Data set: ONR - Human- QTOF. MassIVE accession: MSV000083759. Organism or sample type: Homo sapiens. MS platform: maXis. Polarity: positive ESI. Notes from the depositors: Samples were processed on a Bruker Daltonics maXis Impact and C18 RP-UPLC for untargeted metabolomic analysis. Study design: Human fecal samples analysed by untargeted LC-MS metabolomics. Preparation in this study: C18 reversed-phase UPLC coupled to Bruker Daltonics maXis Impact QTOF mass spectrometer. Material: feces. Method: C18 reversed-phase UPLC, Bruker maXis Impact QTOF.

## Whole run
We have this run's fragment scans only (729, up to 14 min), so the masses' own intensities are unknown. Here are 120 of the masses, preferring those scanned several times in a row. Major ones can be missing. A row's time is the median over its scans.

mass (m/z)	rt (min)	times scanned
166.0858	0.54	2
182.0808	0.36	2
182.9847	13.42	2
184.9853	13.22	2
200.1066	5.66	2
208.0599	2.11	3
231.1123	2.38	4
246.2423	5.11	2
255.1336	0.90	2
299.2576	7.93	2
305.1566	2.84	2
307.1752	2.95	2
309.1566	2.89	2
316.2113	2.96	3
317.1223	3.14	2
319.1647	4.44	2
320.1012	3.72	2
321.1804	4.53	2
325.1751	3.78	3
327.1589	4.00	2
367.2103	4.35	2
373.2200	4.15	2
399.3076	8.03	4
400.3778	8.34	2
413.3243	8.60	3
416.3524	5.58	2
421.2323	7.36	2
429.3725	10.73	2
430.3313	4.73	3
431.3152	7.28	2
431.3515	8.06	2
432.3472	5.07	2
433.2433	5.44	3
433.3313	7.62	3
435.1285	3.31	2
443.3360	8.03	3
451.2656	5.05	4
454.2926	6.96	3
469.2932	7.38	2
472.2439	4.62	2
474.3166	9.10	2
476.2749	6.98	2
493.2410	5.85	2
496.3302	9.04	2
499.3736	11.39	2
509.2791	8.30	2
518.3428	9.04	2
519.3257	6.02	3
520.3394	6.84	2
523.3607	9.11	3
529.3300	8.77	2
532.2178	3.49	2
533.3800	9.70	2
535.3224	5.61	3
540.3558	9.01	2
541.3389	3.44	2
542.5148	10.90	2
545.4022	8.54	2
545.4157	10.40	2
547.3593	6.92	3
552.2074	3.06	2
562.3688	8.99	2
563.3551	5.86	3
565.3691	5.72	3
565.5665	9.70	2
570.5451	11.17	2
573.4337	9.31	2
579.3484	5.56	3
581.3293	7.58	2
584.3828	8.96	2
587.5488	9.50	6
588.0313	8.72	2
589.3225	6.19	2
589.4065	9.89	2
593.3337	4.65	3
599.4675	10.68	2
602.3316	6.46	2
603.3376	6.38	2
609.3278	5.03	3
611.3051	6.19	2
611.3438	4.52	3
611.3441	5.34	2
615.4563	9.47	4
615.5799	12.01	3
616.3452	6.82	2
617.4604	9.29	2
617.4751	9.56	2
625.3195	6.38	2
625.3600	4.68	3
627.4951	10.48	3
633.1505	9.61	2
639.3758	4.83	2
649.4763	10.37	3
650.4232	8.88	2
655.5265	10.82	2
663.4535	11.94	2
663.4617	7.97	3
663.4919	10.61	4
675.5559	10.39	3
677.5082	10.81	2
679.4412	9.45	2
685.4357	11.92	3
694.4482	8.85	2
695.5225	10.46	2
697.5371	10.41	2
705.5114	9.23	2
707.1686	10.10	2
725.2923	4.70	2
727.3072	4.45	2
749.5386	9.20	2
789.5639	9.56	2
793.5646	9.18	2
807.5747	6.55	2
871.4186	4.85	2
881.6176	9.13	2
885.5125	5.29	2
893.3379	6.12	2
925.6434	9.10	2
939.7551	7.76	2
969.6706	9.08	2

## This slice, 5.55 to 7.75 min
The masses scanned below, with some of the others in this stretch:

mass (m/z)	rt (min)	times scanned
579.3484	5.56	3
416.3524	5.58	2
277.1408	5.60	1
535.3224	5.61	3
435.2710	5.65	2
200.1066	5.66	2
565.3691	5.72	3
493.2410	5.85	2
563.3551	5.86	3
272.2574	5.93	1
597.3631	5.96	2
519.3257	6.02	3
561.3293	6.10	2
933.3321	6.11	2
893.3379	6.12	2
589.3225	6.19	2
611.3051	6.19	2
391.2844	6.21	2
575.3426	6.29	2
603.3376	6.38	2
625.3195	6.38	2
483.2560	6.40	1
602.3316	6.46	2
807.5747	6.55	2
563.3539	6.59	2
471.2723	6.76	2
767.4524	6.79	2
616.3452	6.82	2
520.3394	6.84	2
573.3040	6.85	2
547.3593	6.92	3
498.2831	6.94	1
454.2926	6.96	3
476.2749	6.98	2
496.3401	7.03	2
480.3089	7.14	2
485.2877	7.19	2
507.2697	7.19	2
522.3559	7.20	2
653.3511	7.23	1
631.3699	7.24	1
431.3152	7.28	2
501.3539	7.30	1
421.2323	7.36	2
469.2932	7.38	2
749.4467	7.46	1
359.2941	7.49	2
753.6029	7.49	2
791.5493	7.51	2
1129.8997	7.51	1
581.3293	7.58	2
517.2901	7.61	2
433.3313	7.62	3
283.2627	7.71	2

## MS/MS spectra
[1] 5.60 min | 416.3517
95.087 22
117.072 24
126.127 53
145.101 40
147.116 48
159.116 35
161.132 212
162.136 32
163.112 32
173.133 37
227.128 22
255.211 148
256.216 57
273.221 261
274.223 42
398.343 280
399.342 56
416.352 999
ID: Formula C27H45NO2, ion [M+H]+. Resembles Tomatidine (CC1CCC2(NC1)OC1CC3C4CCC5CC(O)CCC5(C)C4CCC3(C)C1C2C) but not peak for peak; possibly an isomer.
Peak formulas, by exact mass: 126.127: C8H16N+; 145.101: C11H13+; 147.116: C11H15+; 159.116: C12H15+; 161.132: C12H17+; 255.211: C19H27+; 273.221: C19H29O+; 398.343: C27H44NO+ (H2O lost); 416.352: C27H46NO2+ precursor

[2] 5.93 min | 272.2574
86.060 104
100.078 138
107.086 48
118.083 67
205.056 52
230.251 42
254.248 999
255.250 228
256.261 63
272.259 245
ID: Precursor loses H2O to 254.248. Formula candidates: C16H34NO2+, score 0.94. The first would be C16H33NO2 as [M+H]+. Assuming C16H34NO2+: peaks explained: 254.248 C16H32NO+, 107.086 C8H11+, 86.060 C4H8NO+. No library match.

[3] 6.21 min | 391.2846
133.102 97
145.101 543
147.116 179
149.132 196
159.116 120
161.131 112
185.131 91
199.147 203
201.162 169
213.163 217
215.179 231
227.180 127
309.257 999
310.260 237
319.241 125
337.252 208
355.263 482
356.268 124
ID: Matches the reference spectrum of 12-Ketolithocholic acid. Formula C24H38O4, ion [M+H]+, structure CC(CCC(=O)O)C1CCC2C3CCC4CC(O)CCC4(C)C3CC(=O)C12C.
Peak formulas, by exact mass: 133.102: C10H13+; 145.101: C11H13+; 147.116: C11H15+; 149.132: C11H17+; 159.116: C12H15+; 199.147: C15H19+; 213.163: C16H21+; 215.179: C16H23+; 227.180: C17H23+; 309.257: C23H33+; 319.241: C24H31+; 337.252: C24H33O+ (3 H2O lost); 355.263: C24H35O2+ (2 H2O lost)

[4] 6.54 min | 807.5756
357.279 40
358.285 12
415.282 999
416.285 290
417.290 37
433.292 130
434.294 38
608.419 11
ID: Ion formula C48H80NaO8+; adduct and structure open. Likely class: Steroids and steroid derivatives.
Peak formulas, by exact mass: 357.279: C24H37O2+

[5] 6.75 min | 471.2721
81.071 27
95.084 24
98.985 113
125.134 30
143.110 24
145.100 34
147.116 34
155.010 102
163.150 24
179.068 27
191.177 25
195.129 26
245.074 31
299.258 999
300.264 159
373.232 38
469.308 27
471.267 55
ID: Lipid LPG 15:0 (C21H43O9P, [M+H]+); chains and positions are not fixed.
Peak formulas, by exact mass: 98.985: H4O4P+; 155.010: C3H8O5P+; 299.258: C18H35O3+; 471.267: C21H44O9P+ precursor

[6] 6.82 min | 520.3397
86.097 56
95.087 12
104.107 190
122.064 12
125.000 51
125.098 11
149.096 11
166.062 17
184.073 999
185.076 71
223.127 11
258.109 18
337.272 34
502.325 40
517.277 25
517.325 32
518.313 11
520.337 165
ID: lysophosphatidylcholine; LPC 18:2; C26H50NO7P; [M+H]+.
Peak formulas, by exact mass: 86.097: C5H12N+; 104.107: C5H14NO+; 125.000: C2H6O4P+; 184.073: C5H15NO4P+; 520.337: C26H51NO7P+ precursor

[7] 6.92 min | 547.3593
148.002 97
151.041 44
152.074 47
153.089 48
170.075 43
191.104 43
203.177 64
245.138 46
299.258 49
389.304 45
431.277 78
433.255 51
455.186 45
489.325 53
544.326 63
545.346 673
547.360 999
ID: Best ion formula, uncertain: C30H52NaO7+.

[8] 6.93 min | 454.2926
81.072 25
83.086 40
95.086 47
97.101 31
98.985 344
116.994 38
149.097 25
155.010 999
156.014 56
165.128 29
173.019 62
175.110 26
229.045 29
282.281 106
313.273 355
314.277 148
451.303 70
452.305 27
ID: Fragments are those of a lysophosphatidylethanolamine. Mass fits LPE 16:0, C21H44NO7P, as [M+H]+.
Peak formulas, by exact mass: 95.086: C7H11+; 98.985: H4O4P+; 155.010: C3H8O5P+; 313.273: C19H37O3+

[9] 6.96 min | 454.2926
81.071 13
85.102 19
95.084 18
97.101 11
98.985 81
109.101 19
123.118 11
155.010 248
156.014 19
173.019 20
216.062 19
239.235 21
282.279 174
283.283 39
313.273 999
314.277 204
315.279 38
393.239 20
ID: [M+H]+ of LPE 16:0, C21H44NO7P (rule-based lipid annotation).
Peak formulas, by exact mass: 98.985: H4O4P+; 155.010: C3H8O5P+; 282.279: C18H36NO+; 313.273: C19H37O3+

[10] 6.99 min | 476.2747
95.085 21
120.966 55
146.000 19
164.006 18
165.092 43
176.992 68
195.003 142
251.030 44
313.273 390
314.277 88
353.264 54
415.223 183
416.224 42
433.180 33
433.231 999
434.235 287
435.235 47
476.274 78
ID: Comes out with scan 8, and together they fit one molecule, C21H44NO7P, as [M+H]+ there and [M+Na]+ here. Level 3: C21H44NO7P | [M+Na]+ | LPE 16:0 or isomer.
Peak formulas, by exact mass: 146.000: C4H5NO3P+; 176.992: C3H7NaO5P+; 195.003: C3H9NaO6P+; 313.273: C19H37O3+; 353.264: C19H38NaO4+; 415.223: C19H37NaO6P+ (C2H7NO lost); 433.231: C19H39NaO7P+ (C2H5N lost); 476.274: C21H44NNaO7P+ precursor

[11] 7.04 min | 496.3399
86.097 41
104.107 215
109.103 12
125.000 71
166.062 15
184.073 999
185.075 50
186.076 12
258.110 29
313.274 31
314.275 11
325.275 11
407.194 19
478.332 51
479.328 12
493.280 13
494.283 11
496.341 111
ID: LPC 16:0, C24H50NO7P, [M+H]+; lysophosphatidylcholine by its class-specific fragments.
Peak formulas, by exact mass: 104.107: C5H14NO+; 125.000: C2H6O4P+; 184.073: C5H15NO4P+; 496.341: C24H51NO7P+ precursor

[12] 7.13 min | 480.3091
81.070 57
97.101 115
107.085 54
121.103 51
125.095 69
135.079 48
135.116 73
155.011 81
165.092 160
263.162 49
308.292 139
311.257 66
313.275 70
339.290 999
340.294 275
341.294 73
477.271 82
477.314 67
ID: Fragments are those of a lysophosphatidylethanolamine. Mass fits LPE 18:1, C23H46NO7P, as [M+H]+.
Peak formulas, by exact mass: 81.070: C6H9+; 97.101: C7H13+; 107.085: C8H11+; 125.095: C8H13O+; 135.116: C10H15+; 165.092: C10H13O2+; 311.257: C19H35O3+; 313.275: C19H37O3+; 339.290: C21H39O3+

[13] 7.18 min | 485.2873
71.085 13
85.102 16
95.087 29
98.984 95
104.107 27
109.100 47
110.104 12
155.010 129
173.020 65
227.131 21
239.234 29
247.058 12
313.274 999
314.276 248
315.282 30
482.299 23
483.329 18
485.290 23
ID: LPG 16:0, C22H45O9P, [M+H]+ (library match).
Peak formulas, by exact mass: 155.010: C3H8O5P+; 173.020: C3H10O6P+; 247.058: C6H16O8P+; 313.274: C19H37O3+; 485.290: C22H46O9P+ precursor

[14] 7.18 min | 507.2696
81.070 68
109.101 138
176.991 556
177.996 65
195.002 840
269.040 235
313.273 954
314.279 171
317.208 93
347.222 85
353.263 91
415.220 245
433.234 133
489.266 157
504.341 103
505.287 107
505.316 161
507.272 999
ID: Elutes with scan 13, and together they fit one molecule, C22H45O9P, as [M+H]+ there and [M+Na]+ here. Likely the lipid LPG 16:0 (C22H45O9P, [M+Na]+).
Peak formulas, by exact mass: 81.070: C6H9+; 109.101: C8H13+; 176.991: C3H7NaO5P+; 195.002: C3H9NaO6P+; 313.273: C19H37O3+; 347.222: C21H31O4+; 415.220: C19H37NaO6P+ (C3H8O3 lost); 507.272: C22H45NaO9P+ precursor

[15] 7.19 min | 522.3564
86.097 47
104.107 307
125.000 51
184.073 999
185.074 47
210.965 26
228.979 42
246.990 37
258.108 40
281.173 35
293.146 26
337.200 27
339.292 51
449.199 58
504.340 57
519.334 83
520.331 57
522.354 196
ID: Fragments are those of a lysophosphatidylcholine. Mass fits LPC 18:1, C26H52NO7P, as [M+H]+.
Peak formulas, by exact mass: 104.107: C5H14NO+; 125.000: C2H6O4P+; 184.073: C5H15NO4P+; 522.354: C26H53NO7P+ precursor

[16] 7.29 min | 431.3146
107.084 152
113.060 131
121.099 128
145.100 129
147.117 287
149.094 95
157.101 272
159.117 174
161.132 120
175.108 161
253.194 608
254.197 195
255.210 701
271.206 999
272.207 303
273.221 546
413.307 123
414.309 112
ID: Likely formula C27H42O4 ([M+H]+, ion C27H43O4+).
Peak formulas, by exact mass: 113.060: C6H9O2+; 147.117: C11H15+; 157.101: C12H13+; 159.117: C12H15+; 161.132: C12H17+; 253.194: C19H25+; 255.210: C19H27+; 271.206: C19H27O+; 273.221: C19H29O+
Possible structures for C27H42O4 [M+H]+ (probability): Isonarthogenin, CC1C2C(CC3C4CC=C5CC(O)CCC5(C)C4CCC32C)OC12CCC(CO)CO2 5%; CC1C2C(CC3C4CCC5CC(O)CCC5(C)C4C=CC32C)OC12CCC(C)(O)CO2 5%; CC(C=O)CCC1(O)OC2CC3C4CC=C5CC(O)CCC5(C)C4CCC3(C)C2C1C 4%; Nuatigenin, CC1C2C(CC3C4CC=C5CC(O)CCC5(C)C4CCC32C)OC12CCC(C)(CO)O2 3%; CC(CCC1OC2CC3C4CC=C5CC(O)CCC5(C)C4CCC3(C)C2C1C)C(=O)O 3%; other 80%

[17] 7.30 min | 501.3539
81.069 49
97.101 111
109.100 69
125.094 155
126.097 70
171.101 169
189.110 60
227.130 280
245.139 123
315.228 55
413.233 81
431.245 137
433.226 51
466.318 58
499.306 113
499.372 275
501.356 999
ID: Precursor loses H2O + NH3 to 466.318. Low-mass fragments fit 109.100 C8H13+, 97.101 C7H13+. Formula: undetermined. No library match.

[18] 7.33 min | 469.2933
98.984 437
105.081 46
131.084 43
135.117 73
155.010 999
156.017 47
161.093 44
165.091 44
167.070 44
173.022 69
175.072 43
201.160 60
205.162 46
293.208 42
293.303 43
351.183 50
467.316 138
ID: A weak lead: LPG O-16:1, C22H45O8P, [M+H]+.
Peak formulas, by exact mass: 98.984: H4O4P+; 131.084: C10H11+; 135.117: C10H15+; 155.010: C3H8O5P+; 165.091: C10H13O2+; 167.070: C9H11O3+

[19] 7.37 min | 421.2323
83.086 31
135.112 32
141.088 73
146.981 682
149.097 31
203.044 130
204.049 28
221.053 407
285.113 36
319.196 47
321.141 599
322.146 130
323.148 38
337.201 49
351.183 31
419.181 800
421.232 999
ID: Likely formula C18H39O7P ([M+Na]+, ion C18H39NaO7P+).

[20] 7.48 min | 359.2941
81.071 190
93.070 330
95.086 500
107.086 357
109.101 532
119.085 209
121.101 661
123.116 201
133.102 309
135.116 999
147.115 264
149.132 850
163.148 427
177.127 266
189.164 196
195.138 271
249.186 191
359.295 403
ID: Ion formula C24H39O2+; adduct and structure open.
Peak formulas, by exact mass: 93.070: C7H9+; 95.086: C7H11+; 107.086: C8H11+; 109.101: C8H13+; 119.085: C9H11+; 121.101: C9H13+; 123.116: C9H15+; 133.102: C10H13+; 135.116: C10H15+; 149.132: C11H17+; 163.148: C12H19+; 177.127: C12H17O+; 189.164: C14H21+; 195.138: C12H19O2+; 359.295: C24H39O2+ precursor

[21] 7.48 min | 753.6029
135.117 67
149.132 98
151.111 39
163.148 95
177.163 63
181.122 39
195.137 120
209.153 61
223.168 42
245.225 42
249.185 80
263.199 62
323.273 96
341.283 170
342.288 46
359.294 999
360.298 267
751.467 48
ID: Ion formula C48H81O6+; adduct and structure open.
Peak formulas, by exact mass: 135.117: C10H15+; 149.132: C11H17+; 163.148: C12H19+; 177.163: C13H21+; 195.137: C12H19O2+; 209.153: C13H21O2+; 223.168: C14H23O2+; 245.225: C18H29+; 249.185: C16H25O2+; 263.199: C17H27O2+; 323.273: C24H35+; 341.283: C24H37O+; 359.294: C24H39O2+

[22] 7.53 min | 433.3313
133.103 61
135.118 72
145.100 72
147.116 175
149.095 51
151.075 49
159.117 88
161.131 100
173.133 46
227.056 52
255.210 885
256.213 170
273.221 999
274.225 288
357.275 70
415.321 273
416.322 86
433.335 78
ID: [M+H]+ of C27H44O4; a weak lead is Barbourgenin, CC1C2C(CC3C4CCC5CC(O)CCC5(C)C4CCC32C)OC12CCC(CO)CO2 or something close to it.
Peak formulas, by exact mass: 135.118: C10H15+; 145.100: C11H13+; 147.116: C11H15+; 149.095: C10H13O+; 151.075: C9H11O2+; 159.117: C12H15+; 173.133: C13H17+; 255.210: C19H27+; 273.221: C19H29O+; 415.321: C27H43O3+ (H2O lost); 433.335: C27H45O4+ precursor

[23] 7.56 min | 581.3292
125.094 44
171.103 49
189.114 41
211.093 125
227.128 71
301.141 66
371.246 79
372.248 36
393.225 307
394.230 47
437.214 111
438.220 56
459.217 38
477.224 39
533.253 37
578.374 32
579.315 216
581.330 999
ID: Best ion formula, uncertain: C29H50NaO10+.
Peak formulas, by exact mass: 125.094: C6H14NaO+; 211.093: C9H16NaO4+; 227.128: C12H19O4+; 437.214: C21H34NaO8+; 438.220: C21H35NaO8+•; 459.217: C20H36NaO10+; 581.330: C29H50NaO10+ precursor

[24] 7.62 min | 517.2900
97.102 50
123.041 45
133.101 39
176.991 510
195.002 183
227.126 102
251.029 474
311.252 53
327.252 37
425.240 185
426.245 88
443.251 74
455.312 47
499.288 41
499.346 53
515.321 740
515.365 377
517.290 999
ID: Best ion formula, uncertain: C24H47NaO8P+.
Peak formulas, by exact mass: 97.102: C7H13+; 123.041: C5H8NaO2+; 133.101: C10H13+; 176.991: C3H7NaO5P+; 195.002: C3H9NaO6P+; 227.126: C12H19O4+; 251.029: C6H13NaO7P+; 327.252: C19H35O4+; 425.240: C21H39NaO5P+ (C3H8O3 lost); 443.251: C21H41NaO6P+ (C3H6O2 lost); 517.290: C24H47NaO8P+ precursor

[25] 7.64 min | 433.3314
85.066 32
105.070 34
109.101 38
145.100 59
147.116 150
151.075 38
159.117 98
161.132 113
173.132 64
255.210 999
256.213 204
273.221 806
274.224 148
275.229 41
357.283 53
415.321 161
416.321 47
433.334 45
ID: Ion formula C27H45O4+; adduct and structure open.
Peak formulas, by exact mass: 145.100: C11H13+; 147.116: C11H15+; 159.117: C12H15+; 161.132: C12H17+; 173.132: C13H17+; 255.210: C19H27+; 273.221: C19H29O+; 415.321: C27H43O3+ (H2O lost); 433.334: C27H45O4+ precursor

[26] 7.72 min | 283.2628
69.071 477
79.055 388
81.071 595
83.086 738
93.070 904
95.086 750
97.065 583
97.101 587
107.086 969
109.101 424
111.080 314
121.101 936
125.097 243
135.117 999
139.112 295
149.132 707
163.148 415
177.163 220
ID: Likely formula C18H34O2 ([M+H]+, ion C18H35O2+).
Peak formulas, by exact mass: 79.055: C6H7+; 83.086: C6H11+; 93.070: C7H9+; 95.086: C7H11+; 97.065: C6H9O+; 97.101: C7H13+; 107.086: C8H11+; 109.101: C8H13+; 111.080: C7H11O+; 121.101: C9H13+; 125.097: C8H13O+; 135.117: C10H15+; 139.112: C9H15O+; 149.132: C11H17+

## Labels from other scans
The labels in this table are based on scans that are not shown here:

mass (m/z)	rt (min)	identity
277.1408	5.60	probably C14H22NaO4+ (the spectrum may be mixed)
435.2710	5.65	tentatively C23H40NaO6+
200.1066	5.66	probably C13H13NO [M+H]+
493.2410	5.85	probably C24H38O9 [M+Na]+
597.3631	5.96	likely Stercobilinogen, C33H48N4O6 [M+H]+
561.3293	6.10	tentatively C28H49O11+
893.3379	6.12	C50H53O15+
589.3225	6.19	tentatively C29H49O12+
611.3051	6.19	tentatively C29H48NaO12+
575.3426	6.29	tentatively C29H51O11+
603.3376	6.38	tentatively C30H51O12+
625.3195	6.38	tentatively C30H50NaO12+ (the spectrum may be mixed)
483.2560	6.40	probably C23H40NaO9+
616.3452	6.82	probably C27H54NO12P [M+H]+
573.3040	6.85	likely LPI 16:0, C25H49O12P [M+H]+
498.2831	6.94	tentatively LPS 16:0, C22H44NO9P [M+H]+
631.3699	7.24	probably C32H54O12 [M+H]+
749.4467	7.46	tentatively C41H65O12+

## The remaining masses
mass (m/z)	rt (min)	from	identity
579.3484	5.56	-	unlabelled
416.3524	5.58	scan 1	tentatively Tomatidine or an isomer, C27H45NO2 [M+H]+
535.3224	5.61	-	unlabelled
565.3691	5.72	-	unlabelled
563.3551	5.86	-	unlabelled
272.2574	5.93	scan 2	unlabelled
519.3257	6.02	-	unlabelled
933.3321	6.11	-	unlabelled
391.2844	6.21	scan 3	putatively 12-Ketolithocholic acid, C24H38O4 [M+H]+
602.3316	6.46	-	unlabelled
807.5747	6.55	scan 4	C48H80NaO8+
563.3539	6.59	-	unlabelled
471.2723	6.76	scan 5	LPG 15:0, C21H43O9P [M+H]+
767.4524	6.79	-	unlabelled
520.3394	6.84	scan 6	LPC 18:2, C26H50NO7P [M+H]+
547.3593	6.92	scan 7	tentatively C30H52NaO7+
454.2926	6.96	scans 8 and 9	LPE 16:0, C21H44NO7P [M+H]+
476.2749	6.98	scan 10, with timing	probably [M+Na]+ of the molecule that gives 454.2926 (LPE 16:0)
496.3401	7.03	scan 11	LPC 16:0, C24H50NO7P [M+H]+
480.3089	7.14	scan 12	LPE 18:1, C23H46NO7P [M+H]+
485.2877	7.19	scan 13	putatively LPG 16:0, C22H45O9P [M+H]+
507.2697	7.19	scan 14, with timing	probably [M+Na]+ of the molecule that gives 485.2877 (putatively LPG 16:0)
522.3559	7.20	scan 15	LPC 18:1, C26H52NO7P [M+H]+
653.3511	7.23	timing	probably [M+Na]+ of the molecule that gives 631.3699 (C32H54O12)
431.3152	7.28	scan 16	probably C27H42O4 [M+H]+
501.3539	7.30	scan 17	unlabelled
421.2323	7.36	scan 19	probably C18H39O7P [M+Na]+
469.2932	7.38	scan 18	tentatively LPG O-16:1, C22H45O8P [M+H]+
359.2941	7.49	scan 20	C24H39O2+
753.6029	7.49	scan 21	C48H81O6+
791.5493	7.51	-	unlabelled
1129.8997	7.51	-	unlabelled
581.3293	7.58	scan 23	tentatively C29H50NaO10+
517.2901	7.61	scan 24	tentatively C24H47NaO8P+
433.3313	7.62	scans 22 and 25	tentatively Barbourgenin or an isomer, C27H44O4 [M+H]+
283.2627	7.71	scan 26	probably C18H34O2 [M+H]+

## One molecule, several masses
- At 6.96 min, 2 masses probably come from one molecule, LPE 16:0 (C21H44NO7P): 454.2926 [M+H]+ and 476.2749 [M+Na]+.
- At 7.19 min, 2 masses probably come from one molecule, putatively LPG 16:0 (C22H45O9P): 485.2877 [M+H]+ and 507.2697 [M+Na]+.
- At 7.24 min, 2 masses probably come from one molecule, C32H54O12: 631.3699 [M+H]+ and 653.3511 [M+Na]+.